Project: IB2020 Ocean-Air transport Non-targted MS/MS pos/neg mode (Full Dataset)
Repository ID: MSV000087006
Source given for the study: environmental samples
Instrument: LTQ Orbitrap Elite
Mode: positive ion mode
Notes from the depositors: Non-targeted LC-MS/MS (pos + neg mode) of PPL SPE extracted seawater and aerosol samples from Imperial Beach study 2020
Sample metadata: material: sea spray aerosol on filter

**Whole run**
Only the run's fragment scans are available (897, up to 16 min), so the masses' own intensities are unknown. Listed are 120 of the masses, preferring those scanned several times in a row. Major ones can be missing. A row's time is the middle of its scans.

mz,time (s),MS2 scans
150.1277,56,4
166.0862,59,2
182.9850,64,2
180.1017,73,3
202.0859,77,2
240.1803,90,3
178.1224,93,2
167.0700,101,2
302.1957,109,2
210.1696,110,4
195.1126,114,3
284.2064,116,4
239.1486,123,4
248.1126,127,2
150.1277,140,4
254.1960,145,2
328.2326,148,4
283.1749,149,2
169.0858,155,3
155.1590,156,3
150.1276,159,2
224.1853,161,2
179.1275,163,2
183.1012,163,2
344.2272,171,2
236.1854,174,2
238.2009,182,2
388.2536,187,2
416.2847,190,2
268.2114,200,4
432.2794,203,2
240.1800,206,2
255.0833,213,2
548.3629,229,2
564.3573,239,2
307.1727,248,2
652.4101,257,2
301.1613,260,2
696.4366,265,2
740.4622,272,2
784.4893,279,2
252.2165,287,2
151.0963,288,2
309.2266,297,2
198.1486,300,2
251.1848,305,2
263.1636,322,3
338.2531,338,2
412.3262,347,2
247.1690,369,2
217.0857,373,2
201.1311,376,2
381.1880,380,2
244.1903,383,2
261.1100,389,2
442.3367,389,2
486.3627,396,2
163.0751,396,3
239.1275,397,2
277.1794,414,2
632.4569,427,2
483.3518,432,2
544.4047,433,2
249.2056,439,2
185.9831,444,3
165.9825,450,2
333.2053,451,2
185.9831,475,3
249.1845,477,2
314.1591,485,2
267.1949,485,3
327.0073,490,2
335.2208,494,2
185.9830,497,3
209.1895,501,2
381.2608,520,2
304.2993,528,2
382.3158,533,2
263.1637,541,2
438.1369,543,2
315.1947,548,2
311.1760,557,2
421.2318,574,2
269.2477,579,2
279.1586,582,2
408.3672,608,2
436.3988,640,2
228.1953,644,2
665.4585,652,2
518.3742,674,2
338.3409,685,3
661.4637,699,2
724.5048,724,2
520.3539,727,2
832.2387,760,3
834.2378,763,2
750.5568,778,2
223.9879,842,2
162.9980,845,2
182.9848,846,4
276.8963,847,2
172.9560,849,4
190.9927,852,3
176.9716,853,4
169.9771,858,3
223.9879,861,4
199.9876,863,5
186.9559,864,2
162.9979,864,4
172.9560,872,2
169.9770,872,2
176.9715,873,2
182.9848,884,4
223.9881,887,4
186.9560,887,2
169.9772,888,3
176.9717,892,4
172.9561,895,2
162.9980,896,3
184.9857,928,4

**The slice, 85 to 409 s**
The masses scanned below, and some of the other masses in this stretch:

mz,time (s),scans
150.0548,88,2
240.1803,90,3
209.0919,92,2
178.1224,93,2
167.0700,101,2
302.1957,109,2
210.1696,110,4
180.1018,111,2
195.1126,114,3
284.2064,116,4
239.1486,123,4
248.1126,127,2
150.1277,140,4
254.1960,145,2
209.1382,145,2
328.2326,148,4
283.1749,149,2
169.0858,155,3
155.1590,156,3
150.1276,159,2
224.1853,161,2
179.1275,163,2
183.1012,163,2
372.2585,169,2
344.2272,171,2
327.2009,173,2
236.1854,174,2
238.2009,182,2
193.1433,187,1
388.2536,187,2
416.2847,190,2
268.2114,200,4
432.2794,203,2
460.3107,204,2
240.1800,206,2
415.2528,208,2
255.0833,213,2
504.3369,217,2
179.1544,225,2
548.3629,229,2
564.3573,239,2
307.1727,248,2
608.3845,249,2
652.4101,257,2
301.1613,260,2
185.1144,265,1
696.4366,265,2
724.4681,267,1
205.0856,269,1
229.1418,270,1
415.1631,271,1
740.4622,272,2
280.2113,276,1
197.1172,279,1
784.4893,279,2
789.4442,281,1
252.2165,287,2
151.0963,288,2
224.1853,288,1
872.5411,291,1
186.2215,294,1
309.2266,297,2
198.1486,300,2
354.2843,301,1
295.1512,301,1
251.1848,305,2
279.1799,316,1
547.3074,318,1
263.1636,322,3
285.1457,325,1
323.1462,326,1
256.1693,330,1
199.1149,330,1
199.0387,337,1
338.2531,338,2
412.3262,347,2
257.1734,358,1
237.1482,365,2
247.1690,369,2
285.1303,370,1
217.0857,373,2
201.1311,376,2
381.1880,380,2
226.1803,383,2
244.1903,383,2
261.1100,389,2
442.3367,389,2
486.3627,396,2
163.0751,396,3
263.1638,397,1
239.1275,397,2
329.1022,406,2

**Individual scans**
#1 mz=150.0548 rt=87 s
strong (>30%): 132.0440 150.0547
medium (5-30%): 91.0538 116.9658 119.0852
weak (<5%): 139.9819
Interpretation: Formula candidates: C8H8NO2+ 0.93. Assuming C8H8NO2+: assigned product ions: 132.0440 C8H6NO+, 91.0538 C7H7+. Losses from the precursor: H2O to 132.0440.

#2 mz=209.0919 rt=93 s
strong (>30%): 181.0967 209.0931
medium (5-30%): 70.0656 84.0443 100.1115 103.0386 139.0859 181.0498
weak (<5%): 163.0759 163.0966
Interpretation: Formula candidates: C10H13N2O3+ 0.35. Losses from the precursor: CO to 181.0967. Fragments with one fitting formula: 139.0859 C7H11N2O+, 103.0386 C4H7O3+, 84.0443 C4H6NO+.

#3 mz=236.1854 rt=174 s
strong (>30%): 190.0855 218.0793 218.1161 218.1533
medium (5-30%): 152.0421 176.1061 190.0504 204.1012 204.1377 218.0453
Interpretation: No annotation.

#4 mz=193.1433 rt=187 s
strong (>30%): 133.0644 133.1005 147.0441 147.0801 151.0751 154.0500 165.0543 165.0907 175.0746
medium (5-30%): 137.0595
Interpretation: Unassigned.

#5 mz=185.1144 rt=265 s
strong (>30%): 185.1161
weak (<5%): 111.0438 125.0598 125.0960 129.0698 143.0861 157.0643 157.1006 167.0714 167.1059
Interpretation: Fragments with one fitting formula: 125.0598 C7H9O2+, 111.0438 C6H7O2+.

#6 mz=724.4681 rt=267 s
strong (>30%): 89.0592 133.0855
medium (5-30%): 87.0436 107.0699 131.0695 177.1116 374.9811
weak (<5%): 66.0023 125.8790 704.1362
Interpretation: Ion formula probably C32H70NO16+. (p = 0.59).
Possible structures for C32H66O16 [M+NH4]+ (probability): OCCOCCOCCOCCOCCOCCOCCOCCCCOCCOCCOCCOCCOCCOCCOCCO (in silico): 11%; CCOCCOCCOCCOCCOCCOCCOCCOCCOCCOCCOCCOCCOCCOCCOCCO: 4%; other: 85%
Peak assignments: 177.1116 = C8H17O4+; 133.0855 = C6H13O3+; 131.0695 = C6H11O3+; 107.0699 = C4H11O3+; 89.0592 = C4H9O2+; 87.0436 = C4H7O2+

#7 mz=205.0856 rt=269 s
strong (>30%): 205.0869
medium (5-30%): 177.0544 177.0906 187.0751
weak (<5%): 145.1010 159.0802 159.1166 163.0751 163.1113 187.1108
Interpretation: Formula candidates: C12H13O3+ 0.93. Assuming C12H13O3+: peaks explained: 187.0751 C12H11O2+, 177.0906 C11H13O2+, 177.0544 C10H9O3+, 163.0751 C10H11O2+, 159.0802 C11H11O+. Losses from the precursor: H2O to 187.0751, CO to 177.0906, C2H4 to 177.0544, CH2O2 to 159.0802.

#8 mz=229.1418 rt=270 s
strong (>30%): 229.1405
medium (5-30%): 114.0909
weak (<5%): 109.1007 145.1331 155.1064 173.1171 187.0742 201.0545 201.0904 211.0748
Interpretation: Fragments with one fitting formula: 173.1171 C9H17O3+, 155.1064 C9H15O2+, 109.1007 C8H13+.

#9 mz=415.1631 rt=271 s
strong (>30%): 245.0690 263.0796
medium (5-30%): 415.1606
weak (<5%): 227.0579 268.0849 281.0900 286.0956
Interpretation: Likely metal adduct ion. (p = 0.54)

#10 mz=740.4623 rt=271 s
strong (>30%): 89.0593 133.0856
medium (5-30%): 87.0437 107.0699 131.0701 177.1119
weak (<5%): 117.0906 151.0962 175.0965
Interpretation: Likely HO-PEG16-OH, OCCOCCOCCOCCOCCOCCOCCOCCOCCOCCOCCOCCOCCOCCOCCOCCO (C32H66O17, [M+NH4]+). (p = 0.84). Class: Organooxygen compounds.
Possible structures for C32H66O17 [M+NH4]+ (probability): HO-PEG16-OH, OCCOCCOCCOCCOCCOCCOCCOCCOCCOCCOCCOCCOCCOCCOCCOCCO: 84%; other: 16%
Peak assignments: 177.1119 = C8H17O4+ (*CCOCCOCCOCCO); 133.0856 = C6H13O3+ (*CCOCCOCCO); 131.0701 = C6H11O3+; 107.0699 = C4H11O3+ (*OCCOCCO); 89.0593 = C4H9O2+ (*CCOCCO); 87.0437 = C4H7O2+

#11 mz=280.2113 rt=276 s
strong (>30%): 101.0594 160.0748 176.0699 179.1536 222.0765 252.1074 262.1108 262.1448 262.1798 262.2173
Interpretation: Ion formula probably C13H30NO5+. The call may need more than this one scan.

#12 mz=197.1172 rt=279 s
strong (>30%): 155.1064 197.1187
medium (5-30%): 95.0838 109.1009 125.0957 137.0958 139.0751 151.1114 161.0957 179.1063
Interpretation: Formula candidates: C11H17O3+ 0.88. Assuming C11H17O3+: peaks explained: 179.1063 C11H15O2+, 161.0957 C11H13O+, 155.1064 C9H15O2+, 151.1114 C10H15O+, 139.0751 C8H11O2+, 137.0958 C9H13O+, 125.0957 C8H13O+, 109.1009 C8H13+. Losses from the precursor: H2O to 179.1063, C2H2O to 155.1064, CH2O2 to 151.1114, C2H4O2 to 137.0958.

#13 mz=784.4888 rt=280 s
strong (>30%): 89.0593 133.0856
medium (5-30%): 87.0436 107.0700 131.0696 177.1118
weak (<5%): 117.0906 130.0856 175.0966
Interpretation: Likely HO-PEG17-OH, OCCOCCOCCOCCOCCOCCOCCOCCOCCOCCOCCOCCOCCOCCOCCOCCOCCO (C34H70O18, [M+NH4]+). (p = 0.87). Class: Organooxygen compounds.
Possible structures for C34H70O18 [M+NH4]+ (probability): HO-PEG17-OH, OCCOCCOCCOCCOCCOCCOCCOCCOCCOCCOCCOCCOCCOCCOCCOCCOCCO: 87%; other: 13%
Peak assignments: 177.1118 = C8H17O4+ (*CCOCCOCCOCCO); 133.0856 = C6H13O3+ (*CCOCCOCCO); 131.0696 = C6H11O3+; 107.0700 = C4H11O3+ (*OCCOCCO); 89.0593 = C4H9O2+ (*CCOCCO); 87.0436 = C4H7O2+

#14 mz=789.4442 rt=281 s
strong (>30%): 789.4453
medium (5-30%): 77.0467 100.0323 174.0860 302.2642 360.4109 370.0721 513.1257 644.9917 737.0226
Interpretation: Comes out with scan 13, and together they fit one molecule, C34H70O18, as [M+NH4]+ there and [M+Na]+ here. So this ion is probably C34H70NaO18+.

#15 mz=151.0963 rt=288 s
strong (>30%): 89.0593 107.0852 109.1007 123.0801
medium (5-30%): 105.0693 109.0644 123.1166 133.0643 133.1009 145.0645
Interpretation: Ion formula C6H15O4+; adduct and structure open. Possibly formed in the source.

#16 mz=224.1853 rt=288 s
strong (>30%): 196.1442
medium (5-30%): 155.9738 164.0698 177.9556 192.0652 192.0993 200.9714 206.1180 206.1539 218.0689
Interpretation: Ion formula probably C10H26NO4+. This ion alone may not settle the call.

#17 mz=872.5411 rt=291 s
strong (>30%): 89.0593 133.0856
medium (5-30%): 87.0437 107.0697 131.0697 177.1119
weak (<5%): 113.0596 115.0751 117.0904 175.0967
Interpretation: Likely OCCOCCOCCOCCOCCOCCOCCOCCOCCOCCOCCOCCOCCOCCOCCOCCOCCOCCOCCO (C38H78O20, [M+NH4]+). (p = 0.73). Class: Organooxygen compounds.
Possible structures for C38H78O20 [M+NH4]+ (probability): OCCOCCOCCOCCOCCOCCOCCOCCOCCOCCOCCOCCOCCOCCOCCOCCOCCOCCOCCO: 73%; other: 27%
Peak assignments: 177.1119 = C8H17O4+ (*CCOCCOCCOCCO); 175.0967 = C8H15O4+; 133.0856 = C6H13O3+ (*CCOCCOCCO); 131.0697 = C6H11O3+; 107.0697 = C4H11O3+ (*OCCOCCO); 89.0593 = C4H9O2+ (*CCOCCO); 87.0437 = C4H7O2+

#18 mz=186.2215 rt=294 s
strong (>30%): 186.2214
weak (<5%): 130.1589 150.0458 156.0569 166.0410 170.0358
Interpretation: Ion formula C12H28N+; adduct and structure open.

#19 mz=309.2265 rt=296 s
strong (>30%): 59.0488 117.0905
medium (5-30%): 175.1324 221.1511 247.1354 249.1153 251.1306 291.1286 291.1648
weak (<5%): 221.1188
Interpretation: Tentatively PPG (5), CC(O)COC(C)COC(C)COC(C)COC(C)CO or a related isomer (C15H32O6, [M+H]+). A better scan would help confirm this. (p = 0.55).
Possible structures for C15H32O6 [M+H]+ (probability): PPG (5), CC(O)COC(C)COC(C)COC(C)COC(C)CO: 47%; CC(O)COC(C)COCC(C)OCC(C)OCC(C)O: 7%; CC(O)COCC(C)OC(C)COCC(C)OC(C)CO: 3%; other: 43%
Peak assignments: 175.1324 = C9H19O3+; 117.0905 = C6H13O2+; 59.0488 = C3H7O+

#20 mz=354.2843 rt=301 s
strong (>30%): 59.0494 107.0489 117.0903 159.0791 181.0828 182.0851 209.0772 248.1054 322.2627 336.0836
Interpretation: Ion formula C17H40NO6+; adduct and structure open. A better scan would help confirm this.

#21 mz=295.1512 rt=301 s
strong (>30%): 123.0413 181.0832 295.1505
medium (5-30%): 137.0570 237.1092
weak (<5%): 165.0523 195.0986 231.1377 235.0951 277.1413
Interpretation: Ion formula probably C14H24NaO5+. (p = 0.75).
Peak assignments: 295.1505 = precursor; 237.1092 = C11H18NaO4+ (C3H6O lost); 195.0986 = C9H16NaO3+; 181.0832 = C8H14NaO3+; 165.0523 = C7H10NaO3+; 137.0570 = C6H10NaO2+; 123.0413 = C5H8NaO2+

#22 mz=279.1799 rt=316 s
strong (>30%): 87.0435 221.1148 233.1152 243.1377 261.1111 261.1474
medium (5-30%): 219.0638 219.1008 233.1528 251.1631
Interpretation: Ion formula C13H27O6+; adduct and structure open. A better scan would help confirm this.

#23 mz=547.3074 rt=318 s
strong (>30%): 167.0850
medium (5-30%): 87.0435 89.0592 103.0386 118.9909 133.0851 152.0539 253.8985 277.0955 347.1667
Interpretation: Fragments with one fitting formula: 103.0386 C4H7O3+, 89.0592 C4H9O2+, 87.0435 C4H7O2+. Often a marker: 89.0592 (polyethylene glycol unit); isomers are possible.

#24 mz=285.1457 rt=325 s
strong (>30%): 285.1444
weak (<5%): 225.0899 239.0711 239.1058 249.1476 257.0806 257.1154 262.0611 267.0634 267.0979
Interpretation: Ion formula C16H22NaO3+; adduct and structure open. This ion alone may not settle the call.

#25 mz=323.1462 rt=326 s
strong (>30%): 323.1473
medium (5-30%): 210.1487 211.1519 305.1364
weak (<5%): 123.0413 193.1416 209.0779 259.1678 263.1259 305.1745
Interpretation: Ion formula probably C15H24NaO6+. A better scan would help confirm this.

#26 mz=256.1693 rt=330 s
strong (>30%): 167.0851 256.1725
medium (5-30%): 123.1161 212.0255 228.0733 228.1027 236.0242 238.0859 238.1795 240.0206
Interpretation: Formula candidates: C17H22NO+ 0.48. Fragments with one fitting formula: 123.1161 C9H15+.

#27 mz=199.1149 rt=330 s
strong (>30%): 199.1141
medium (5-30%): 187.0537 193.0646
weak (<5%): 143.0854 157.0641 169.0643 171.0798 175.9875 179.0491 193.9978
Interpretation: No confident match or formula.

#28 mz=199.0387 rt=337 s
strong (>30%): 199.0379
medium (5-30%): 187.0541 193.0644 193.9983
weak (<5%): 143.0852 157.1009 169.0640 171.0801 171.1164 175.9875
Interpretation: Unknown.

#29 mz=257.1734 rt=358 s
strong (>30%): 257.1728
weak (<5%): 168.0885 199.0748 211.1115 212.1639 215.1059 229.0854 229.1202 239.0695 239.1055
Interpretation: Ion formula probably C14H25O4+. A better scan would help confirm this.

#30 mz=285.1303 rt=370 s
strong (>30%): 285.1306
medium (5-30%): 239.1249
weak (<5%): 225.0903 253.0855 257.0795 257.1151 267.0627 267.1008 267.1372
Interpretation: Ion formula probably C12H22NaO6+. (p = 0.51).
Peak assignments: 285.1306 = precursor; 239.1249 = C11H20NaO4+ (CH2O2 lost)

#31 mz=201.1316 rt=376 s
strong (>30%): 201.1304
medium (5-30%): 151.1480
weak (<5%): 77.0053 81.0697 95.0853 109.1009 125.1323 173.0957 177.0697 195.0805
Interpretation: Fragments with one fitting formula: 151.1480 C11H19+, 125.1323 C9H17+, 109.1009 C8H13+, 95.0853 C7H11+, 81.0697 C6H9+.

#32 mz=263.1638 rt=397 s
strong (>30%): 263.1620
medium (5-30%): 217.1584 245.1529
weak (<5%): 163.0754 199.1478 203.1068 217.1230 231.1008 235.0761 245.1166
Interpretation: Likely formula C16H22O3 ([M+H]+, ion C16H23O3+). (p = 0.75).
Peak assignments: 263.1620 = precursor; 245.1529 = C16H21O2+ (H2O lost); 217.1584 = C15H21O+ (CH2O2 lost); 203.1068 = C13H15O2+ (C3H8O lost); 199.1478 = C15H19+ (CH2O2 + H2O lost); 163.0754 = C10H11O2+

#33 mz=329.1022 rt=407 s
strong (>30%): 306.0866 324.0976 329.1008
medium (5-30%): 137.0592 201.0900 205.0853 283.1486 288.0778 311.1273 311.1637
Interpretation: Unknown.

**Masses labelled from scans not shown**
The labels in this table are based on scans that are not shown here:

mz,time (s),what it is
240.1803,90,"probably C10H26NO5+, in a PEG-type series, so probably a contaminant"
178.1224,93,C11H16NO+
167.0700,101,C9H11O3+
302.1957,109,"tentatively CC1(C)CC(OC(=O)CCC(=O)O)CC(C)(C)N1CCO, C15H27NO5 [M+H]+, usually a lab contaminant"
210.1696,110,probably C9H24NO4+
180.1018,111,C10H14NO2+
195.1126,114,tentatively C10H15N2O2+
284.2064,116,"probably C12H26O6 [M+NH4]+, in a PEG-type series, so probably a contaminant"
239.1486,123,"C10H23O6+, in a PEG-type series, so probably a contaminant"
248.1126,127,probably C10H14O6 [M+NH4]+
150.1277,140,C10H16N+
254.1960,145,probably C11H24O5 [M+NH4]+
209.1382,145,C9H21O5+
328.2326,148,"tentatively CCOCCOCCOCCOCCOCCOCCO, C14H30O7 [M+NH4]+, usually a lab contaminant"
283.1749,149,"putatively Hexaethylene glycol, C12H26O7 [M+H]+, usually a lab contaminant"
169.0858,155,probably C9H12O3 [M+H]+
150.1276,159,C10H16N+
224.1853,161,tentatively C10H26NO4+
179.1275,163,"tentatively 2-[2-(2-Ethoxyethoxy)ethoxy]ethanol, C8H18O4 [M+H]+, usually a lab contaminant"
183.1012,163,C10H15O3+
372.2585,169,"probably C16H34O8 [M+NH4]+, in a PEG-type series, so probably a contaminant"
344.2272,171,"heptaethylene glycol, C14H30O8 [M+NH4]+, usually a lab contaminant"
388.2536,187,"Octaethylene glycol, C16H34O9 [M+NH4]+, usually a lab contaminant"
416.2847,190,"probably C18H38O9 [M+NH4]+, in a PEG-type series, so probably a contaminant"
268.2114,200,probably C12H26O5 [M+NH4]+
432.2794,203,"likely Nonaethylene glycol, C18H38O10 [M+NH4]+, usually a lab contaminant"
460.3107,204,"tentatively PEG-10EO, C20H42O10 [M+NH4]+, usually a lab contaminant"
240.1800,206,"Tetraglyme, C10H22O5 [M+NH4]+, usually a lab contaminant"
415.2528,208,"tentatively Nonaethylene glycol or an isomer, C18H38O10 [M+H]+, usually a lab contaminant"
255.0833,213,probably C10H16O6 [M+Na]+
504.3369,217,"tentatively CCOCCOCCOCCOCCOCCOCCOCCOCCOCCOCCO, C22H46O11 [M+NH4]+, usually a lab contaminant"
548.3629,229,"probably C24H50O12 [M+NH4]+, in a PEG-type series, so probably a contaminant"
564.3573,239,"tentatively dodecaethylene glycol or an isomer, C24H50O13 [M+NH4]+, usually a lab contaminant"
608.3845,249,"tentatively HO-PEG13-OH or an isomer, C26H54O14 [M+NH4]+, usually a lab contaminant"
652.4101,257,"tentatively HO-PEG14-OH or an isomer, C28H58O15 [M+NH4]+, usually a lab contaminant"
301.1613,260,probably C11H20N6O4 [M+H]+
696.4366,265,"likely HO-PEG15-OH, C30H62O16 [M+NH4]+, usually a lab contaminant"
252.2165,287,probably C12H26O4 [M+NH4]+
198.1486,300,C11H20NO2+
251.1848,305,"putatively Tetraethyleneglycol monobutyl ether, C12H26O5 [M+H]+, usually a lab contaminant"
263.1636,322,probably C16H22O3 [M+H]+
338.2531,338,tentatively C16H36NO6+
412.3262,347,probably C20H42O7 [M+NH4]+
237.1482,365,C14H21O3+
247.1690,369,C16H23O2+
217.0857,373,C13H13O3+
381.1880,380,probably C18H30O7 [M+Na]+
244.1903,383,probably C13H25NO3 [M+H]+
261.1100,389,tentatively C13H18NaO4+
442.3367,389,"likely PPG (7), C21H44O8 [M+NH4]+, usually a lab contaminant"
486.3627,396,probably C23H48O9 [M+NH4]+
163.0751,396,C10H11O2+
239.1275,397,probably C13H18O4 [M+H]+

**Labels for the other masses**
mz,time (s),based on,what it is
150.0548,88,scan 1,unassigned
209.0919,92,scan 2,unassigned
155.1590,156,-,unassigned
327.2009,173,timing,"probably [M+H]+ of the molecule that gives 344.2272 (heptaethylene glycol), usually a lab contaminant"
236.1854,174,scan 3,unassigned
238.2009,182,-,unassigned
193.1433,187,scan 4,unassigned
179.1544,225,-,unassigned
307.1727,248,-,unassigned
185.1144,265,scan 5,unassigned
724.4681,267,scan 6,tentatively C32H70NO16+
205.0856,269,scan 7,unassigned
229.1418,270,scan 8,unassigned
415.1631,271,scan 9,probably a metal adduct ion
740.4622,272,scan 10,"likely HO-PEG16-OH, C32H66O17 [M+NH4]+, usually a lab contaminant"
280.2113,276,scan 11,tentatively C13H30NO5+
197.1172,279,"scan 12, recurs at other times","unassigned (perhaps background, or a peak's tail)"
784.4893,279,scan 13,"likely HO-PEG17-OH, C34H70O18 [M+NH4]+, usually a lab contaminant"
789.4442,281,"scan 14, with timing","probably [M+Na]+ of the molecule that gives 784.4893 (likely HO-PEG17-OH), usually a lab contaminant"
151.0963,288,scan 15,probably C6H15O4+
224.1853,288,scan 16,tentatively C10H26NO4+
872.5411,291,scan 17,"likely OCCOCCOCCOCCOCCOCCOCCOCCOCCOCCOCCOCCOCCOCCOCCOCCOCCOCCOCCO, C38H78O20 [M+NH4]+, usually a lab contaminant"
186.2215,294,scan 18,probably C12H28N+
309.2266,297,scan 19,"tentatively PPG (5) or an isomer, C15H32O6 [M+H]+, usually a lab contaminant"
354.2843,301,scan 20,probably C17H40NO6+
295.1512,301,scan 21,tentatively C14H24NaO5+
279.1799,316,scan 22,probably C13H27O6+
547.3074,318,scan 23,unassigned
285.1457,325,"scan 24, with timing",probably [M+Na]+ of the molecule that gives 263.1636 (C16H22O3)
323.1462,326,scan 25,tentatively C15H24NaO6+
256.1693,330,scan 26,unassigned
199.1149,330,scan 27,unassigned
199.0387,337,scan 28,unassigned
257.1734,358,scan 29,tentatively C14H25O4+
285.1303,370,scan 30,tentatively C12H22NaO6+
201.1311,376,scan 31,unassigned
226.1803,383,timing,probably [M+H-H2O]+ of the molecule that gives 244.1903 (C13H25NO3)
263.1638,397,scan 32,probably C16H22O3 [M+H]+
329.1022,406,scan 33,unassigned

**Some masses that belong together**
- At 171 s, 2 masses probably come from one molecule, heptaethylene glycol (C14H30O8), usually a lab contaminant: 344.2272 [M+NH4]+ and 327.2009 [M+H]+.
- At 279 s, 2 masses probably come from one molecule, likely HO-PEG17-OH (C34H70O18), usually a lab contaminant: 784.4893 [M+NH4]+ and 789.4442 [M+Na]+.
- At 322 s, 2 masses probably come from one molecule, C16H22O3: 263.1636 [M+H]+ and 285.1457 [M+Na]+.
- At 383 s, 2 masses probably come from one molecule, C13H25NO3: 244.1903 [M+H]+ and 226.1803 [M+H-H2O]+.